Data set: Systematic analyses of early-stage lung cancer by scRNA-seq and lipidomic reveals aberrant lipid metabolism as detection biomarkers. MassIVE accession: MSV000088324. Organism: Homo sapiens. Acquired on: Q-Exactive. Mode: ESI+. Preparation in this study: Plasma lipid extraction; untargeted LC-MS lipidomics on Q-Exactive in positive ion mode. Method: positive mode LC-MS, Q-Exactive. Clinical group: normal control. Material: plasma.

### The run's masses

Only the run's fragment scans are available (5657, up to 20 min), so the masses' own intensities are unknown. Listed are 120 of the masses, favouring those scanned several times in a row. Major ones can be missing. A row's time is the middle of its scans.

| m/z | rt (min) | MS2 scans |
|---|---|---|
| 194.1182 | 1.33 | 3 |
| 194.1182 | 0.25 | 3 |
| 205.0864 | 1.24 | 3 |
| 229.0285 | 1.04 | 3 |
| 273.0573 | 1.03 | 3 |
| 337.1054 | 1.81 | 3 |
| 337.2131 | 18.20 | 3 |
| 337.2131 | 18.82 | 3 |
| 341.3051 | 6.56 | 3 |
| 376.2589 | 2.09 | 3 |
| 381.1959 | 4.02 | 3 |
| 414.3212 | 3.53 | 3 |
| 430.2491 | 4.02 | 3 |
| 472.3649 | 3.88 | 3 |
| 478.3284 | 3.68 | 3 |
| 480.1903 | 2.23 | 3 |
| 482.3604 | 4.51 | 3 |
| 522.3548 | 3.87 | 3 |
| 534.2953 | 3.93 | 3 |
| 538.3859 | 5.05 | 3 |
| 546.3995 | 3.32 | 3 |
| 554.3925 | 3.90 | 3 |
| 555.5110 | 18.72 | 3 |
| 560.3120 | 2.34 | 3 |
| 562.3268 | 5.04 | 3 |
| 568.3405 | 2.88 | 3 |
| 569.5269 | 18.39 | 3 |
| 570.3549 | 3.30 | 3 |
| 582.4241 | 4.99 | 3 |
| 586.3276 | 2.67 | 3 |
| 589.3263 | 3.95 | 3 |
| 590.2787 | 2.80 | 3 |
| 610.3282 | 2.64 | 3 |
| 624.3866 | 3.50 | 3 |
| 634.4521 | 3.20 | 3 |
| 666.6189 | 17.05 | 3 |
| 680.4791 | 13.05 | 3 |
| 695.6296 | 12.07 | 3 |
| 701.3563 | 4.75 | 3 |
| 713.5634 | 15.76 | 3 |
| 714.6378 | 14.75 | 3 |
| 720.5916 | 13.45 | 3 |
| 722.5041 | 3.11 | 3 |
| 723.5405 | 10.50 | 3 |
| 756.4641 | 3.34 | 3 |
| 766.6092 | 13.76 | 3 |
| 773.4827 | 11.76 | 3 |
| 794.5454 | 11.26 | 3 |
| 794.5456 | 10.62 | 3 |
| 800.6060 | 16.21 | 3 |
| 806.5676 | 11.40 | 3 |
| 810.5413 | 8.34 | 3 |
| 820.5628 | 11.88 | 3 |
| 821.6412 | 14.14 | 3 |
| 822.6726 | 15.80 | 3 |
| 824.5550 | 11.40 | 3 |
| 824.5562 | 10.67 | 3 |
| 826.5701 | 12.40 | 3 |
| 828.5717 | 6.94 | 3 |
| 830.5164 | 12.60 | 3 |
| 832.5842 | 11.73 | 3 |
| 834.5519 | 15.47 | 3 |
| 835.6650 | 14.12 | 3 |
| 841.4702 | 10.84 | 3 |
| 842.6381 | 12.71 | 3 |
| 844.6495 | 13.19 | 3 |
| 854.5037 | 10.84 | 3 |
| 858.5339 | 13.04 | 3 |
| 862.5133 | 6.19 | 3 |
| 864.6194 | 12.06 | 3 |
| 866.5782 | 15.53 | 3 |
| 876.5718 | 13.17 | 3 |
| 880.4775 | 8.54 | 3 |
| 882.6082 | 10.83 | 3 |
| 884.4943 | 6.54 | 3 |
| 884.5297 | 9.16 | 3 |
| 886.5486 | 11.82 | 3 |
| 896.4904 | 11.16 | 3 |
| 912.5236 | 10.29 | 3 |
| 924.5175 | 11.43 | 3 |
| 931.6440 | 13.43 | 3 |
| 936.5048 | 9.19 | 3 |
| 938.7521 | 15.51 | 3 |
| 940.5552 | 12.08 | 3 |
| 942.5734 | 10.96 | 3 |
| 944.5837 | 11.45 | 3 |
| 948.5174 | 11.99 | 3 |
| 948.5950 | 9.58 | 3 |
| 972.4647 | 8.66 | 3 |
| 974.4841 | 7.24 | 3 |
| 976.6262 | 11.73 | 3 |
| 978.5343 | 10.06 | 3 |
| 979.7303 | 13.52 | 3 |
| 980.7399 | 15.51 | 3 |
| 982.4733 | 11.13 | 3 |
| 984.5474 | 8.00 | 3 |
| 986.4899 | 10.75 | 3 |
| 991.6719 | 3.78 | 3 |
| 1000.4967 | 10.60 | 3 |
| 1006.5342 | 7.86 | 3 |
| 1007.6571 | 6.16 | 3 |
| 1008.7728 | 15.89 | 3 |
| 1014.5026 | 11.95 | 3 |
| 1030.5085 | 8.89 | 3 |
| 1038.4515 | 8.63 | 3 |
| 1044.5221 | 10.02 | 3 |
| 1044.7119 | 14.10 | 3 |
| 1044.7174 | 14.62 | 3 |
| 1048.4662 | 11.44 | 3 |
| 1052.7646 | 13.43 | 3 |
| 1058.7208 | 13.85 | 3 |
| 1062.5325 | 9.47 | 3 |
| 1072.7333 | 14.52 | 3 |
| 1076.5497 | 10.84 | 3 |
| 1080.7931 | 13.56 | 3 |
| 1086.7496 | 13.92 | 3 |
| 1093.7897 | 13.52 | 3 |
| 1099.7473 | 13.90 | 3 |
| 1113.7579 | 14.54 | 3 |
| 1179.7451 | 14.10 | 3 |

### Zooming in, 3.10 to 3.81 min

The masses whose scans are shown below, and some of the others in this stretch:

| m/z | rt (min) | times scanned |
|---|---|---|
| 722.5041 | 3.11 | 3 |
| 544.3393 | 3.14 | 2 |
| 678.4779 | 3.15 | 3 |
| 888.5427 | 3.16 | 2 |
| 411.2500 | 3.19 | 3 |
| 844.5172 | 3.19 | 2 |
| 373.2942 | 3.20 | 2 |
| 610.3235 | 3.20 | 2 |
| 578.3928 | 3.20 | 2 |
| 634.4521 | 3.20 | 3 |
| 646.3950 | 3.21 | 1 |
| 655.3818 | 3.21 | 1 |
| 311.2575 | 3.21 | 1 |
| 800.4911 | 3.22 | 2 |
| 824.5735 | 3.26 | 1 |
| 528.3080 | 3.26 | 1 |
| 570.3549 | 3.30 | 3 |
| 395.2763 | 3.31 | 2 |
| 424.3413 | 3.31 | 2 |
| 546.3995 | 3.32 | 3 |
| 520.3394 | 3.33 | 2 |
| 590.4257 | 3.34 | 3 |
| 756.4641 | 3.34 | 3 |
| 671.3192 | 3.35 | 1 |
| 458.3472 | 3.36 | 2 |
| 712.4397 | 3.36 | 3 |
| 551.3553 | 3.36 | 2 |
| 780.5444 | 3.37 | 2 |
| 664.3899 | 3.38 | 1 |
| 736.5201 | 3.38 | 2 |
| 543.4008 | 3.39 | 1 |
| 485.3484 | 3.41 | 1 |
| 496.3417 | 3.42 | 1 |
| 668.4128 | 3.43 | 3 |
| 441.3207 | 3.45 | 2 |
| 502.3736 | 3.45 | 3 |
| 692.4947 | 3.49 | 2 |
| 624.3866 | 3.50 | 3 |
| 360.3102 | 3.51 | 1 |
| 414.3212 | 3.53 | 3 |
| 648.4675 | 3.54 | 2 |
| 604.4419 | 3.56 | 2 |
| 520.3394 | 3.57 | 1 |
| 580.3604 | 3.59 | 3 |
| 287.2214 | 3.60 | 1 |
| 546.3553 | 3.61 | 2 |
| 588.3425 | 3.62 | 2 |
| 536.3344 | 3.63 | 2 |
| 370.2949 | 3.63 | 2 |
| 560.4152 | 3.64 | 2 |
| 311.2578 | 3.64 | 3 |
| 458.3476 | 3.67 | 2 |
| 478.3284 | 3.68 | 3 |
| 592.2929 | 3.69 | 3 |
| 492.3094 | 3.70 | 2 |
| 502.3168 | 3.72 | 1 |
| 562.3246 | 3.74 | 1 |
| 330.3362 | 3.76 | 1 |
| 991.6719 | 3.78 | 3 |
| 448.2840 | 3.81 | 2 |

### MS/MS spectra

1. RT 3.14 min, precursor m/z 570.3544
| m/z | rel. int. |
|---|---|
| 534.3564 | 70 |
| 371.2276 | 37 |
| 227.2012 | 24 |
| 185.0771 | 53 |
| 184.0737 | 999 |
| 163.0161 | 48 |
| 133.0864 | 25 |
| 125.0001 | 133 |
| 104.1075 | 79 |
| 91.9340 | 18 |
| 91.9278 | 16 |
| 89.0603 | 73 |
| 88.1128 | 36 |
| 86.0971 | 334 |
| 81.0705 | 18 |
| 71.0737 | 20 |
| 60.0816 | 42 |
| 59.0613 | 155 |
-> LPC 22:5, C30H52NO7P, [M+H]+; lysophosphatidylcholine by its class-specific fragments.
Peak assignments:
60.0816 C3H10N+
86.0971 C5H12N+
104.1075 C5H14NO+
125.0001 C2H6O4P+
163.0161 C5H8O4P+

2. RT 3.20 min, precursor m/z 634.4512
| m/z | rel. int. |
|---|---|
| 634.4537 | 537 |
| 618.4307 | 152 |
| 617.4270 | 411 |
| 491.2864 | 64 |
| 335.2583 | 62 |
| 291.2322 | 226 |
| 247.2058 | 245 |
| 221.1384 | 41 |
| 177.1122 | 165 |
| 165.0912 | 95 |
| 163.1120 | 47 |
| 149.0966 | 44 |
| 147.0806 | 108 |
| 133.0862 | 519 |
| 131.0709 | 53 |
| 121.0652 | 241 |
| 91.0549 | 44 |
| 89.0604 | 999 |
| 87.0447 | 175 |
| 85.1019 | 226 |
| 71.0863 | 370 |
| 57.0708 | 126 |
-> Level 2: Nonoxynol-9 | C33H60O10 | [M+NH4]+ | CCCCCCCCCc1ccc(OCCOCCOCCOCCOCCOCCOCCOCCOCCO)cc1.
Peak assignments:
57.0708 C4H9+ (piece *CCCC)
71.0863 C5H11+ (piece *CCCCC)
85.1019 C6H13+ (piece *CCCCCC)
87.0447 C4H7O2+
89.0604 C4H9O2+ (piece *CCOCCO)
91.0549 C7H7+ benzyl/tropylium
121.0652 C8H9O+
131.0709 C6H11O3+
133.0862 C6H13O3+ (piece *CCOCCOCCO)
147.0806 C10H11O+
149.0966 C10H13O+
163.1120 C11H15O+
165.0912 C10H13O2+
177.1122 C8H17O4+ (piece *CCOCCOCCOCCO)
221.1384 C10H21O5+ (piece *CCOCCOCCOCCOCCO)
247.2058 C17H27O+ (piece *CCOc1ccc(CCCCCCCCC)cc1)
291.2322 C19H31O2+ (piece *CCOCCOc1ccc(CCCCCCCCC)cc1)
335.2583 C21H35O3+ (piece *CCOCCOCCOc1ccc(CCCCCCCCC)cc1)
491.2864 C24H43O10+ (piece *c1ccc(OCCOCCOCCOCCOCCOCCOCCOCCOCCO)cc1)
617.4270 C33H61O10+ (NH3 lost)
634.4537 C33H64NO10+ (precursor)

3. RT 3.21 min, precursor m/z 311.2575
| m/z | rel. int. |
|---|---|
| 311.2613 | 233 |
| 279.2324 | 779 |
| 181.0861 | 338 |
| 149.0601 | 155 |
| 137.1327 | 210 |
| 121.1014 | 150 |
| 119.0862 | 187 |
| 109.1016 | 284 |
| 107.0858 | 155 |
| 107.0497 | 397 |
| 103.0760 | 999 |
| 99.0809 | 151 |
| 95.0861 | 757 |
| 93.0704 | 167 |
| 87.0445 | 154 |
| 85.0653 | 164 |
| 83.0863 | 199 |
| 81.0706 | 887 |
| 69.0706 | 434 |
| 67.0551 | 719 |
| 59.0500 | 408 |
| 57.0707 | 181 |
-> The ion is C19H35O3+. (p = 0.99).
Peak assignments:
57.0707 C4H9+
59.0500 C3H7O+
67.0551 C5H7+
69.0706 C5H9+
81.0706 C6H9+
83.0863 C6H11+
85.0653 C5H9O+
87.0445 C4H7O2+
93.0704 C7H9+
95.0861 C7H11+
99.0809 C6H11O+
103.0760 C5H11O2+
107.0497 C7H7O+
107.0858 C8H11+
109.1016 C8H13+
119.0862 C9H11+
121.1014 C9H13+ (C10H22O3 lost)
137.1327 C10H17+ (C9H18O3 lost)
279.2324 C18H31O2+ (CH4O lost)
311.2613 C19H35O3+ (precursor)

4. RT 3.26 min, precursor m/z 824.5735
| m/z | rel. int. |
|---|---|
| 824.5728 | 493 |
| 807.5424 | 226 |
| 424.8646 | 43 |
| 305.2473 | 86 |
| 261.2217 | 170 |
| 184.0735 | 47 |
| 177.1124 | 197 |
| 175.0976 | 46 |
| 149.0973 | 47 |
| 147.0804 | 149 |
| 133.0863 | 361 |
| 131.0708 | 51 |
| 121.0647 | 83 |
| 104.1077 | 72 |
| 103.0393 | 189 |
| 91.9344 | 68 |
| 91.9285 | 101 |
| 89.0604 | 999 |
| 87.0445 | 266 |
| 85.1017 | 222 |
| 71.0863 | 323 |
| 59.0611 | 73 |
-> Ion C42H82NO14+, likely [M+NH4]+ of C42H78O14; structure open. (p = 0.92).
Peak assignments:
71.0863 C5H11+
85.1017 C6H13+
87.0445 C4H7O2+
89.0604 C4H9O2+
103.0393 C4H7O3+
121.0647 C8H9O+
131.0708 C6H11O3+
133.0863 C6H13O3+
147.0804 C10H11O+
149.0973 C10H13O+
175.0976 C8H15O4+
177.1124 C8H17O4+
261.2217 C18H29O+
305.2473 C20H33O2+
824.5728 C42H82NO14+ (precursor)
Possible structures for C42H78O14 [M+NH4]+ (probability):
CCCCCCCCCCc1ccc(OCCOCCOCCOCCOCCOCCOCCOCCOCCOCCOCCOCCOCCO)cc1 (in silico) (13%)
something else (87%)

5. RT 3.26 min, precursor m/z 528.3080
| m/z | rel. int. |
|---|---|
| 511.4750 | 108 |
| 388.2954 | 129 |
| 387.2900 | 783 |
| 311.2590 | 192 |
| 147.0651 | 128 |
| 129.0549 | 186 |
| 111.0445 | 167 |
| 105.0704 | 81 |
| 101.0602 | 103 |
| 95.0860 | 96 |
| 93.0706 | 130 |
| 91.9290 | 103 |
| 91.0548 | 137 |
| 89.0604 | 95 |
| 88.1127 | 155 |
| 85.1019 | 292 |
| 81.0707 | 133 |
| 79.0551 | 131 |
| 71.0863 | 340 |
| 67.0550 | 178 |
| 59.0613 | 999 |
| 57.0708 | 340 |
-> Lipid: LPE 22:5 (C27H46NO7P, [M+H]+). The chain is known only by its carbons and double bonds.
Peak assignments:
57.0708 C4H9+
67.0550 C5H7+
71.0863 C5H11+
79.0551 C6H7+
81.0707 C6H9+
85.1019 C6H13+
88.1127 C5H14N+
91.0548 C7H7+
93.0706 C7H9+
95.0860 C7H11+
101.0602 C5H9O2+
105.0704 C8H9+
111.0445 C6H7O2+
129.0549 C6H9O3+
147.0651 C6H11O4+
311.2590 C19H35O3+
387.2900 C25H39O3+ (C2H8NO4P lost)

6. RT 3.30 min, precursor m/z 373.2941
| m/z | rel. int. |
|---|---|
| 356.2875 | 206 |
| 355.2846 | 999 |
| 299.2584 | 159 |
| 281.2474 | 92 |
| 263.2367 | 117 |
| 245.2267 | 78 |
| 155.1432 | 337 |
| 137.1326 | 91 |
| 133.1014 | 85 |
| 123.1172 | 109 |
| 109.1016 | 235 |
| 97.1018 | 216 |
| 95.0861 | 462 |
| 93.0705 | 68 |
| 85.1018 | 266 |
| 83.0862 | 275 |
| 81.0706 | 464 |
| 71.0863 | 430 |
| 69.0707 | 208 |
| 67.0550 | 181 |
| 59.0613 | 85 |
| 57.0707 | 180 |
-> Lipid MG 18:1;O (C21H40O5, [M+H]+); chains and positions are not fixed. (p = 0.91).
Peak assignments:
57.0707 C4H9+
67.0550 C5H7+
69.0707 C5H9+
71.0863 C5H11+
81.0706 C6H9+
83.0862 C6H11+
85.1018 C6H13+
93.0705 C7H9+
95.0861 C7H11+
97.1018 C7H13+
109.1016 C8H13+
123.1172 C9H15+
133.1014 C10H13+
137.1326 C10H17+
155.1432 C10H19O+
245.2267 C18H29+
263.2367 C18H31O+
281.2474 C18H33O2+ (C3H8O3 lost)
299.2584 C18H35O3+ (C3H6O2 lost)
355.2846 C21H39O4+ (H2O lost)

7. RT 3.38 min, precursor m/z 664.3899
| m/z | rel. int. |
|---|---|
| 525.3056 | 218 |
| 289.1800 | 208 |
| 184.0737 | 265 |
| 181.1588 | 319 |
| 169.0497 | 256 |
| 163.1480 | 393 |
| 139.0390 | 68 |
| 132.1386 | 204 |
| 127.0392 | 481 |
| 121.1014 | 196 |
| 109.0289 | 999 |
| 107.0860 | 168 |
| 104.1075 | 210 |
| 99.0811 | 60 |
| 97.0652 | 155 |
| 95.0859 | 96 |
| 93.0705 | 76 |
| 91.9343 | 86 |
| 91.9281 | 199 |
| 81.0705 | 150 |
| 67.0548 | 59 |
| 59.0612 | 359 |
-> The ion is C32H58NO13+. (p = 0.93).
Peak assignments:
67.0548 C5H7+
81.0705 C6H9+
93.0705 C7H9+
95.0859 C7H11+
97.0652 C6H9O+
99.0811 C6H11O+
107.0860 C8H11+
109.0289 C6H5O2+
121.1014 C9H13+
127.0392 C6H7O3+
139.0390 C7H7O3+
163.1480 C12H19+
169.0497 C8H9O4+
181.1588 C12H21O+
289.1800 C18H25O3+

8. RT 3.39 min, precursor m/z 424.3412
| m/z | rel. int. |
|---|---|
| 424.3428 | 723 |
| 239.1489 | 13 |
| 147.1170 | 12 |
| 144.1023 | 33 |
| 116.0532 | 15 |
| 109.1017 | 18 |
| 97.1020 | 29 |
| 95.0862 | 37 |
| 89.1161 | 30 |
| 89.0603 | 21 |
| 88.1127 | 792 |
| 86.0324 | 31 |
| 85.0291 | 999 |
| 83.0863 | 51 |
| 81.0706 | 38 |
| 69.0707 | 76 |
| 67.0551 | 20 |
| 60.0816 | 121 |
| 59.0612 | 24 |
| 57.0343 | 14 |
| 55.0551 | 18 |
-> The ion is C25H46NO4+. (p = 1.00). Likely class: Fatty Acyls.
Peak assignments:
60.0816 C3H10N+
69.0707 C5H9+
83.0863 C6H11+
85.0291 C4H5O2+
88.1127 C5H14N+
424.3428 C25H46NO4+ (precursor)

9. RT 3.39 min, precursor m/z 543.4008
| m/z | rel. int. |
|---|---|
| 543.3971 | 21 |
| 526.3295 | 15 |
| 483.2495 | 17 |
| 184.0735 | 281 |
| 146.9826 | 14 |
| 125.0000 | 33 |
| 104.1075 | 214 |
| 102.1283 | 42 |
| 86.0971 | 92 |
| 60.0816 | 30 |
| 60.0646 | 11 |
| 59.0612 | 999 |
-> The ion is C29H55N2O7+. Another ion of the same compound would help confirm this. (p = 0.95).
Peak assignments:
59.0612 C2H7N2+
86.0971 C5H12N+
102.1283 C6H16N+
104.1075 C5H14NO+
543.3971 C29H55N2O7+ (precursor)

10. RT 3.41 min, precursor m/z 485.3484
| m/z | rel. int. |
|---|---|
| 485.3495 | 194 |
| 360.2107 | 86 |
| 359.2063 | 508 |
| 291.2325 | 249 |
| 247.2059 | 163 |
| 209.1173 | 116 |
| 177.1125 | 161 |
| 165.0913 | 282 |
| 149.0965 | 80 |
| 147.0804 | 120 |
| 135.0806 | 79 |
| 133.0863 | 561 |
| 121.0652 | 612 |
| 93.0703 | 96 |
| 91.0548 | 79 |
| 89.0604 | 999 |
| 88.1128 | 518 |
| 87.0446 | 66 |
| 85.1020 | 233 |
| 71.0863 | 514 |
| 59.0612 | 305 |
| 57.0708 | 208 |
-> Tentatively CCCCCCCCCc1ccc(OCCOCCOCCOCCOCCOCCO)cc1 or a related isomer (C27H48O7, [M+H]+). (p = 0.52). Likely class: Phenol ethers.
Peak assignments:
57.0708 C4H9+
71.0863 C5H11+
85.1020 C6H13+
87.0446 C4H7O2+
91.0548 C7H7+
93.0703 C7H9+
121.0652 C8H9O+
135.0806 C9H11O+
147.0804 C10H11O+
149.0965 C10H13O+
165.0913 C10H13O2+
209.1173 C12H17O3+
247.2059 C17H27O+
291.2325 C19H31O2+ (C8H18O5 lost)
359.2063 C18H31O7+ (C9H18 lost)
485.3495 C27H49O7+ (precursor)
Possible structures for C27H48O7 [M+H]+ (probability):
CCCCCCCCCc1ccc(OCCOCCOCCOCCOCCOCCO)cc1 (32%)
CCCCCCC(C)(C)c1ccc(OCCOCCOCCOCCOCCOCCO)cc1 (12%)
CCC(C)CCC(CC)c1ccc(OCCOCCOCCOCCOCCOCCO)cc1 (4%)
something else (52%)

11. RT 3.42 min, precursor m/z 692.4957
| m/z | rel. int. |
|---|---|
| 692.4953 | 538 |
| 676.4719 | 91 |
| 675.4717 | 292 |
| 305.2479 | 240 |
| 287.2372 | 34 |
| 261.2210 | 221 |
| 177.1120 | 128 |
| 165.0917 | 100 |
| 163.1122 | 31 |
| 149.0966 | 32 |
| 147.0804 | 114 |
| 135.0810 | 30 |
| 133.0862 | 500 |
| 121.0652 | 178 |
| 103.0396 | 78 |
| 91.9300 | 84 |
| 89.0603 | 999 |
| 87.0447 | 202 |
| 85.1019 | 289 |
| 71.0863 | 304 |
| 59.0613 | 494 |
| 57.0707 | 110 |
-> Ion C36H70NO11+, likely [M+NH4]+ of C36H66O11; structure open. (p = 0.97). Likely class: Phenol ethers.
Peak assignments:
57.0707 C4H9+
71.0863 C5H11+
85.1019 C6H13+
87.0447 C4H7O2+
89.0603 C4H9O2+
103.0396 C4H7O3+
121.0652 C8H9O+
133.0862 C6H13O3+
147.0804 C10H11O+
165.0917 C10H13O2+
177.1120 C8H17O4+
261.2210 C18H29O+
305.2479 C20H33O2+
675.4717 C36H67O11+ (NH3 lost)
692.4953 C36H70NO11+ (precursor)
Possible structures for C36H66O11 [M+NH4]+ (probability):
CCCCCCCCCCc1ccc(OCCOCCOCCOCCOCCOCCOCCOCCOCCOCCO)cc1 (in silico) (11%)
CCCCCCCCCCc1ccccc1OCCOCCOCCOCCOCCOCCOCCOCCOCCOCCO (7%)
something else (82%)

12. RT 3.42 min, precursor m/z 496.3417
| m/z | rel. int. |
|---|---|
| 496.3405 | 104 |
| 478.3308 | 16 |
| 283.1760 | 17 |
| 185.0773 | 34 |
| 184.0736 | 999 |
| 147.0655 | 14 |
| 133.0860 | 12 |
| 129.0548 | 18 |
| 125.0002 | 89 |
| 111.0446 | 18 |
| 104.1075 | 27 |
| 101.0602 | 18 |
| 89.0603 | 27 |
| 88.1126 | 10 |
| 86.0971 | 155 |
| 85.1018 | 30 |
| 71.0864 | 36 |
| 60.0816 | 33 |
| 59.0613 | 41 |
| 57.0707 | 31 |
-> lysophosphatidylcholine; LPC 16:0; C24H50NO7P; [M+H]+.
Peak assignments:
86.0971 C5H12N+
125.0002 C2H6O4P+
496.3405 C24H51NO7P+ (precursor)

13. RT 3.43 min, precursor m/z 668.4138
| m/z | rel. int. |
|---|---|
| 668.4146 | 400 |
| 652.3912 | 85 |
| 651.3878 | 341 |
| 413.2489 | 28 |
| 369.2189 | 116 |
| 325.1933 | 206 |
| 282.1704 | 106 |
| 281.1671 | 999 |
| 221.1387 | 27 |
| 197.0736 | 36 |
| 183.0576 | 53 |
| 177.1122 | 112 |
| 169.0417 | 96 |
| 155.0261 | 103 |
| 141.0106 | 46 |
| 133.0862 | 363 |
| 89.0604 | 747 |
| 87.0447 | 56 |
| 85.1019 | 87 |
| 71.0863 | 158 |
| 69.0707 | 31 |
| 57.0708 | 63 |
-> Level 3: related to the [M+NH4]+ ion of Nonoxynol-9, CCCCCCCCCc1ccc(OCCOCCOCCOCCOCCOCCOCCOCCOCCO)cc1, with +Cl -H (+33.9610 Da). Formula C33H59ClO10, [M+NH4]+. The scaffold is a hypothesis.
Peak assignments:
57.0708 C4H9+
71.0863 C5H11+
85.1019 C6H13+
87.0447 C4H7O2+
89.0604 C4H9O2+
133.0862 C6H13O3+
155.0261 C8H8ClO+
169.0417 C9H10ClO+
177.1122 C8H17O4+
183.0576 C10H12ClO+
197.0736 C11H14ClO+
221.1387 C10H21O5+
281.1671 C17H26ClO+
325.1933 C19H30ClO2+
651.3878 C33H60ClO10+ (NH3 lost)
668.4146 C33H63ClNO10+ (precursor)

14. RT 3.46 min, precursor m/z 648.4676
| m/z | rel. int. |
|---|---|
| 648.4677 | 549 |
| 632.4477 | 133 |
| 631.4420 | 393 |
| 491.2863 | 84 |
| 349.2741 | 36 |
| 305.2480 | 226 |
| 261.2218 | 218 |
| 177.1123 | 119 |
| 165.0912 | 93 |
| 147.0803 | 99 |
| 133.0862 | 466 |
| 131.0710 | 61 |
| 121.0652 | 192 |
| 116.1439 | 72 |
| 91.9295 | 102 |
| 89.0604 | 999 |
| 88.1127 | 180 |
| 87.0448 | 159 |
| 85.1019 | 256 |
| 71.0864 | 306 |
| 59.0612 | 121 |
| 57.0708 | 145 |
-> The ion is C34H66NO10+. (p = 1.00).
Peak assignments:
57.0708 C4H9+
71.0864 C5H11+
85.1019 C6H13+
87.0448 C4H7O2+
121.0652 C8H9O+
131.0710 C6H11O3+
147.0803 C10H11O+
165.0912 C10H13O2+
261.2218 C18H29O+
305.2480 C20H33O2+
491.2863 C24H43O10+ (C10H23N lost)
631.4420 C34H63O10+ (NH3 lost)
648.4677 C34H66NO10+ (precursor)

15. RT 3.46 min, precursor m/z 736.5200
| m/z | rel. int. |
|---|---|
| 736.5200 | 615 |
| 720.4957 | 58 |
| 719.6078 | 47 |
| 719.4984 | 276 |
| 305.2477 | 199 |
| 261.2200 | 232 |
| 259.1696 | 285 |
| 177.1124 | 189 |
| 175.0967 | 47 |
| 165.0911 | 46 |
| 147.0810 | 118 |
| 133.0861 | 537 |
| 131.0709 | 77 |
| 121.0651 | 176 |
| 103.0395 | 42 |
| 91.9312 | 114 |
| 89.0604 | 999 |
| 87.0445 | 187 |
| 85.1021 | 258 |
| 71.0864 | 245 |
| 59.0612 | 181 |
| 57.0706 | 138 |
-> Ion C38H74NO12+, likely [M+NH4]+ of C38H70O12; structure open. (p = 0.92).
Peak assignments:
57.0706 C4H9+
71.0864 C5H11+
85.1021 C6H13+
87.0445 C4H7O2+
89.0604 C4H9O2+
103.0395 C4H7O3+
121.0651 C8H9O+
131.0709 C6H11O3+
133.0861 C6H13O3+
147.0810 C10H11O+
165.0911 C10H13O2+
175.0967 C8H15O4+
177.1124 C8H17O4+
259.1696 C17H23O2+
305.2477 C20H33O2+
719.4984 C38H71O12+ (NH3 lost)
720.4957 C37H70NO12+ (CH4 lost)
736.5200 C38H74NO12+ (precursor)
Possible structures for C38H70O12 [M+NH4]+ (probability):
CCCCCCCCCCc1ccc(OCCOCCOCCOCCOCCOCCOCCOCCOCCOCCOCCO)cc1 (in silico) (16%)
something else (84%)

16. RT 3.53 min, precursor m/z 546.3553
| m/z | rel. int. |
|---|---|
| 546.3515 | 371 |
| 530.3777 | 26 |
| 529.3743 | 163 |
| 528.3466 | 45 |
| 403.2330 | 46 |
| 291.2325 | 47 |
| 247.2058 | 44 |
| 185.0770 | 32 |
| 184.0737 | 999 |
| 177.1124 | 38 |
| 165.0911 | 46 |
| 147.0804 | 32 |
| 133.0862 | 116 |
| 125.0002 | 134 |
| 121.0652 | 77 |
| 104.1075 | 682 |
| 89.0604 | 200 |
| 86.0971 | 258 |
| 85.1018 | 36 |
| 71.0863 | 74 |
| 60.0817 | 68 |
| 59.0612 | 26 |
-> [M+H]+ of LPC 20:3, C28H52NO7P (rule-based lipid annotation).
Peak assignments:
60.0817 C3H10N+
71.0863 C5H11+
86.0971 C5H12N+
104.1075 C5H14NO+
121.0652 C8H9O+
125.0002 C2H6O4P+
165.0911 C10H13O2+
247.2058 C17H27O+
291.2325 C19H31O2+
528.3466 C28H51NO6P+ (H2O lost)
546.3515 C28H53NO7P+ (precursor)

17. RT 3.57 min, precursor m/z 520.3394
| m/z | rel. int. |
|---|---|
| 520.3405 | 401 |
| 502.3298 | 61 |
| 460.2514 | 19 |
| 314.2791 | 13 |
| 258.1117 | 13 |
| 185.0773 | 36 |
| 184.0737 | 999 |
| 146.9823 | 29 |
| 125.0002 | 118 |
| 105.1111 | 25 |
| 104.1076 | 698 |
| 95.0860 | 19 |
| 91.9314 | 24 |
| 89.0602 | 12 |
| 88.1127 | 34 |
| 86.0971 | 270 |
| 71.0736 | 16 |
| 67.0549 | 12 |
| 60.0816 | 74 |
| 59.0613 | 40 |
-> Ion C26H51NO7P+, likely [M+H]+ of C26H50NO7P; structure open. (p = 0.97).
Peak assignments:
60.0816 C3H10N+
86.0971 C5H12N+
104.1076 C5H14NO+
125.0002 C2H6O4P+
502.3298 C26H49NO6P+ (H2O lost)
520.3405 C26H51NO7P+ (precursor)

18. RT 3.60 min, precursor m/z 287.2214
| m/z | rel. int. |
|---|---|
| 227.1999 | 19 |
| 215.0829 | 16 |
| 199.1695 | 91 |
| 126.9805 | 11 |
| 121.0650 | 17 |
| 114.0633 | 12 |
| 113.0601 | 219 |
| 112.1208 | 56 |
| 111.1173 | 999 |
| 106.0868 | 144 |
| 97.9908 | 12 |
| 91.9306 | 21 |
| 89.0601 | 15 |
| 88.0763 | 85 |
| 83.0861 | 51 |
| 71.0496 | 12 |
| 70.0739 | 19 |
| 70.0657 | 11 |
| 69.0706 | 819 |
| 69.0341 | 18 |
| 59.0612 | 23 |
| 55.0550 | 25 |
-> 2,2,4-Trimethyl-1,3-pentadienol diisobutyrate, CC(C)C(=O)OCC(C)(C)C(OC(=O)C(C)C)C(C)C; C16H30O4, [M+H]+. No standard was run. (p = 0.91).
Peak assignments:
69.0706 C5H9+
83.0861 C6H11+
111.1173 C8H15+ (C8H16O4 lost)
113.0601 C6H9O2+ (C10H22O2 lost)
199.1695 C12H23O2+ (C4H8O2 lost)
Possible structures for C16H30O4 [M+H]+ (probability):
2,2,4-Trimethyl-1,3-pentadienol diisobutyrate, CC(C)C(=O)OCC(C)(C)C(OC(=O)C(C)C)C(C)C (91%)
something else (9%)

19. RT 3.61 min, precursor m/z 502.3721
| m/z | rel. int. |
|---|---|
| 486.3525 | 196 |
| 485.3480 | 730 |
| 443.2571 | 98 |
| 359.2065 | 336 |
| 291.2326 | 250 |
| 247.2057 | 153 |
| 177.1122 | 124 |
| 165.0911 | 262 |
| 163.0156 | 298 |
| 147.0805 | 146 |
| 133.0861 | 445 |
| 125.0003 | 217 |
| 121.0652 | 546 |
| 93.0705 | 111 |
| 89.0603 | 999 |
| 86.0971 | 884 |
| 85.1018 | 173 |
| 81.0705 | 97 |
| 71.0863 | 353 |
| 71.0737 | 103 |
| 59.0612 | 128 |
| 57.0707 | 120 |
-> Elutes with scan 10, and together they fit one molecule, C27H48O7, as [M+H]+ there and [M+NH4]+ here. That would make the ion C27H52NO7+.
Peak assignments:
57.0707 C4H9+
71.0863 C5H11+
81.0705 C6H9+
85.1018 C6H13+
93.0705 C7H9+
121.0652 C8H9O+
147.0805 C10H11O+
165.0911 C10H13O2+
247.2057 C17H27O+
359.2065 C18H31O7+ (C9H21N lost)
485.3480 C27H49O7+ (NH3 lost)

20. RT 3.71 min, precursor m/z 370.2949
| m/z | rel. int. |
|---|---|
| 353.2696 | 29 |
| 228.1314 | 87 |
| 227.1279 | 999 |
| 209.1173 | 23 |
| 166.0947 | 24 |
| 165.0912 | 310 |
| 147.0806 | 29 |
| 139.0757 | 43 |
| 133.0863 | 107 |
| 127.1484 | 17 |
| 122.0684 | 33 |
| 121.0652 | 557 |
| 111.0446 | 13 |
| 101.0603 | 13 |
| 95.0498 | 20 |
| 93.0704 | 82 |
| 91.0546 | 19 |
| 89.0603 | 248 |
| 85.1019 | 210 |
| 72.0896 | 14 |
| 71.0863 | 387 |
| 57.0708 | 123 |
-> Ion C21H40NO4+, likely [M+NH4]+ of C21H36O4; structure open. (p = 0.96). Likely class: Phenol ethers.
Peak assignments:
57.0708 C4H9+
71.0863 C5H11+
85.1019 C6H13+
93.0704 C7H9+
121.0652 C8H9O+
139.0757 C8H11O2+
165.0912 C10H13O2+
227.1279 C12H19O4+ (C9H21N lost)
Possible structures for C21H36O4 [M+NH4]+ (probability):
CCCCCCC(C)(C)c1ccc(OCCOCCOCCO)cc1 (29%)
something else (71%)

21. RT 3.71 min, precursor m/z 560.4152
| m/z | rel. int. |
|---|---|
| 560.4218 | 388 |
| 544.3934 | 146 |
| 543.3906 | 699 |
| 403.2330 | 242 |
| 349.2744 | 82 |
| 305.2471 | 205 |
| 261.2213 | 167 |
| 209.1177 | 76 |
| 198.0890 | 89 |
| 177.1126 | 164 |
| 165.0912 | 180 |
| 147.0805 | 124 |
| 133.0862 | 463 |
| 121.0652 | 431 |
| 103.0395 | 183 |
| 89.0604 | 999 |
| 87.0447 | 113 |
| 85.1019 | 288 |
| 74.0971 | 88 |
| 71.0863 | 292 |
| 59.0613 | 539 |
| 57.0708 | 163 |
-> Ion C30H58NO8+, likely [M+NH4]+ of C30H54O8; structure open. (p = 0.99).
Peak assignments:
57.0708 C4H9+
71.0863 C5H11+
85.1019 C6H13+
87.0447 C4H7O2+
103.0395 C4H7O3+
121.0652 C8H9O+
147.0805 C10H11O+
165.0912 C10H13O2+
209.1177 C12H17O3+
261.2213 C18H29O+
305.2471 C20H33O2+
403.2330 C20H35O8+ (C10H23N lost)
543.3906 C30H55O8+ (NH3 lost)
560.4218 C30H58NO8+ (precursor)

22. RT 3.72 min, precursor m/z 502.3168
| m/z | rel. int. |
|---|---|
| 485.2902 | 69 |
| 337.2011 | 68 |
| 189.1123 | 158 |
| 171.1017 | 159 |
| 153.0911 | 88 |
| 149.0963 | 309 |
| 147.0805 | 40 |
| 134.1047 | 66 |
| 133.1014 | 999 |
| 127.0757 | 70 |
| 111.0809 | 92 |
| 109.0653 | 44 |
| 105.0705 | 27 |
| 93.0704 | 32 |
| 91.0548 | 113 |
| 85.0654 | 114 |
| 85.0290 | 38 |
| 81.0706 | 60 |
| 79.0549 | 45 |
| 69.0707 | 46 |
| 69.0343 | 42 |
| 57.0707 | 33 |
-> [M+NH4]+ of C29H40O6; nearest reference CCCc1ccc(C2OC(C(O)CO)C3OC(c4ccc(CCC)cc4)OC(CCC)C3O2)cc1, or a close isomer.
Peak assignments:
79.0549 C6H7+
85.0654 C5H9O+
91.0548 C7H7+
105.0705 C8H9+
109.0653 C7H9O+
133.1014 C10H13+
147.0805 C10H11O+
149.0963 C10H13O+
153.0911 C9H13O2+
171.1017 C9H15O3+
189.1123 C9H17O4+
485.2902 C29H41O6+ (NH3 lost)

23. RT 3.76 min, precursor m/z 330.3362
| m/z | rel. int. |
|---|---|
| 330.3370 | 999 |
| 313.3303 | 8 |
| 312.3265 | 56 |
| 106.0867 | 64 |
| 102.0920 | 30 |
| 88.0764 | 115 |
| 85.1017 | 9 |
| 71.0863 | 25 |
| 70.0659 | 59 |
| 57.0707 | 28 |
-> The ion is C20H44NO2+. (p = 1.00).
Peak assignments:
57.0707 C4H9+
71.0863 C5H11+
85.1017 C6H13+
312.3265 C20H42NO+ (H2O lost)
330.3370 C20H44NO2+ (precursor)

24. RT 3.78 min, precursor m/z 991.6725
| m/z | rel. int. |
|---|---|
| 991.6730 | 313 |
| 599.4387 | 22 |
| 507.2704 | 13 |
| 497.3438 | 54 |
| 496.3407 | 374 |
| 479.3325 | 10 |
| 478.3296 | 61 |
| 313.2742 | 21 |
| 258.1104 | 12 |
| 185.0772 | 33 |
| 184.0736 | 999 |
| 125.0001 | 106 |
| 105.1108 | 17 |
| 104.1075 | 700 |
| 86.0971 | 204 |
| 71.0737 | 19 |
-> The ion is C48H101N2O14P2+. (p = 0.98).
Peak assignments:
86.0971 C5H12N+
104.1075 C5H14NO+
125.0001 C2H6O4P+
991.6730 C48H101N2O14P2+ (precursor)

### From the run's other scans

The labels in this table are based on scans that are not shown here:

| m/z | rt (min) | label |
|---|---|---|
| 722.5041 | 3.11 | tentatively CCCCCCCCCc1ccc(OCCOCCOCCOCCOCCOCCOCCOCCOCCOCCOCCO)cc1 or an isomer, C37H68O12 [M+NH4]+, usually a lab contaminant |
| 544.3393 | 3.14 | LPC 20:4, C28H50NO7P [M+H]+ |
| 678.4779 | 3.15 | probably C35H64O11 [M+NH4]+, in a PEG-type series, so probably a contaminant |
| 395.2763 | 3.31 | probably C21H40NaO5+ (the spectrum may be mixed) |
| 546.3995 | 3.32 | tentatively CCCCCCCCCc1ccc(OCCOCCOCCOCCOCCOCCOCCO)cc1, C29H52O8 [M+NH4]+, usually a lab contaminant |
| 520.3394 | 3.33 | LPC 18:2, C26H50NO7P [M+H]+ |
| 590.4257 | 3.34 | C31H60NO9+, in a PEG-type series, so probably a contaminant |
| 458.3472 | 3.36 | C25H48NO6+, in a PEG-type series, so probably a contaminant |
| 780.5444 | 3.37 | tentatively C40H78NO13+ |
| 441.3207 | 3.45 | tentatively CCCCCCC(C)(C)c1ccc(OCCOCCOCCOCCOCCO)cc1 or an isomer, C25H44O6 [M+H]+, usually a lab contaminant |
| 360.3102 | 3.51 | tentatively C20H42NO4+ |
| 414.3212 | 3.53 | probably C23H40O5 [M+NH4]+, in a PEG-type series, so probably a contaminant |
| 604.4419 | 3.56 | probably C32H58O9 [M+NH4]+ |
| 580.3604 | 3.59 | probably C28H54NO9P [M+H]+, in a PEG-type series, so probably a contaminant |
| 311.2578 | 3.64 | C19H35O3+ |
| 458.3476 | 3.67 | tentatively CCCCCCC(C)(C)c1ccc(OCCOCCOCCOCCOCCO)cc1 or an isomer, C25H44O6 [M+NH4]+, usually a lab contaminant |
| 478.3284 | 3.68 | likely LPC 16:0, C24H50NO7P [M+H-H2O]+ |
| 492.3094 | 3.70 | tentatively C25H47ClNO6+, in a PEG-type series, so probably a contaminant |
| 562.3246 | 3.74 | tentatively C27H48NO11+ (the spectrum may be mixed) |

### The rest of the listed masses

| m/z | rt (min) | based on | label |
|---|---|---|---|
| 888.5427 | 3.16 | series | probably an ethoxylated polymer, one of a series 44.026 Da apart in neutral mass |
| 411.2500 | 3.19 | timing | probably [M+K]+ of the molecule that gives 373.2942 (MG 18:1;O) |
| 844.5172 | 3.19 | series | probably an ethoxylated polymer, one of a series 44.026 Da apart in neutral mass |
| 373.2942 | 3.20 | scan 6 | MG 18:1;O, C21H40O5 [M+H]+ |
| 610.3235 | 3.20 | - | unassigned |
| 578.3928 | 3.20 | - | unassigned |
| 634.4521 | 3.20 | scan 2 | putatively Nonoxynol-9, C33H60O10 [M+NH4]+, usually a lab contaminant |
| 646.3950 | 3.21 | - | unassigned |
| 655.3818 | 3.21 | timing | probably [M+K]+ of the molecule that gives 634.4521 (putatively Nonoxynol-9), usually a lab contaminant |
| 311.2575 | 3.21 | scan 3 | C19H35O3+ |
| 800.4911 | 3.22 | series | probably an ethoxylated polymer, one of a series 44.026 Da apart in neutral mass |
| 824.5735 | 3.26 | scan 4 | probably C42H78O14 [M+NH4]+ |
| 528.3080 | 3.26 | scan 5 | LPE 22:5, C27H46NO7P [M+H]+ |
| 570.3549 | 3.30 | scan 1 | LPC 22:5, C30H52NO7P [M+H]+ |
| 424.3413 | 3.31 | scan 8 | C25H46NO4+ |
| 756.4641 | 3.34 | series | probably an ethoxylated polymer, one of a series 44.026 Da apart in neutral mass |
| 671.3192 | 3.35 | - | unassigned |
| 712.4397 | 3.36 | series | probably an ethoxylated polymer, one of a series 44.026 Da apart in neutral mass |
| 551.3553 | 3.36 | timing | probably [M+Na]+ of the molecule that gives 546.3995 (tentatively CCCCCCCCCc1ccc(OCCOCCOCCOCCOCCOCCOCCO)cc1), usually a lab contaminant |
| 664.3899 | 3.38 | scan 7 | C32H58NO13+ |
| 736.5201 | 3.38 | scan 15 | probably C38H70O12 [M+NH4]+ |
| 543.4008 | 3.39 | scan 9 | probably C29H55N2O7+ |
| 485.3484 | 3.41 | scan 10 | tentatively CCCCCCCCCc1ccc(OCCOCCOCCOCCOCCOCCO)cc1 or an isomer, C27H48O7 [M+H]+, usually a lab contaminant |
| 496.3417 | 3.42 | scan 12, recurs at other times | LPC 16:0, C24H50NO7P [M+H]+ (perhaps background, or a peak's tail) |
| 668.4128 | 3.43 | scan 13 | probably C33H59ClO10 [M+NH4]+, in a PEG-type series, so probably a contaminant |
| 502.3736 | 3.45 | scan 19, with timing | probably [M+NH4]+ of the molecule that gives 485.3484 (tentatively CCCCCCCCCc1ccc(OCCOCCOCCOCCOCCOCCO)cc1 or an isomer), usually a lab contaminant |
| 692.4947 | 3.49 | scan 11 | probably C36H66O11 [M+NH4]+ |
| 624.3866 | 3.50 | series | probably an ethoxylated polymer, one of a series 44.026 Da apart in neutral mass |
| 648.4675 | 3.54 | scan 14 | C34H66NO10+ |
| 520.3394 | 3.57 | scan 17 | probably C26H50NO7P [M+H]+ |
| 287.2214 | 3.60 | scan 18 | 2,2,4-Trimethyl-1,3-pentadienol diisobutyrate, C16H30O4 [M+H]+, usually a lab contaminant |
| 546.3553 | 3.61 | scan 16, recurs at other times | LPC 20:3, C28H52NO7P [M+H]+ (perhaps background, or a peak's tail) |
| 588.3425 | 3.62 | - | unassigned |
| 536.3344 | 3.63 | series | probably an ethoxylated polymer, one of a series 44.026 Da apart in neutral mass |
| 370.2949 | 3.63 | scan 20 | probably C21H36O4 [M+NH4]+, in a PEG-type series, so probably a contaminant |
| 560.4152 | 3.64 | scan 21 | probably C30H54O8 [M+NH4]+ |
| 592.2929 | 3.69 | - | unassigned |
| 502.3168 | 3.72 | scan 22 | tentatively CCCc1ccc(C2OC(C(O)CO)C3OC(c4ccc(CCC)cc4)OC(CCC)C3O2)cc1 or an isomer, C29H40O6 [M+NH4]+ |
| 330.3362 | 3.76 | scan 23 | C20H44NO2+ |
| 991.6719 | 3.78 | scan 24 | C48H101N2O14P2+ |
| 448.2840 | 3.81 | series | probably an ethoxylated polymer, one of a series 44.026 Da apart in neutral mass |

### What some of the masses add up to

- At 3.20 min, 2 masses probably come from one molecule, MG 18:1;O (C21H40O5): 373.2942 [M+H]+ and 411.2500 [M+K]+.
- At 3.20 min, 2 masses probably come from one molecule, putatively Nonoxynol-9 (C33H60O10), usually a lab contaminant: 634.4521 [M+NH4]+ and 655.3818 [M+K]+.
- At 3.32 min, 2 masses probably come from one molecule, tentatively CCCCCCCCCc1ccc(OCCOCCOCCOCCOCCOCCOCCO)cc1 (C29H52O8), usually a lab contaminant: 546.3995 [M+NH4]+ and 551.3553 [M+Na]+.
- At 3.41 min, 2 masses probably come from one molecule, tentatively CCCCCCCCCc1ccc(OCCOCCOCCOCCOCCOCCO)cc1 or an isomer (C27H48O7), usually a lab contaminant: 485.3484 [M+H]+ and 502.3736 [M+NH4]+.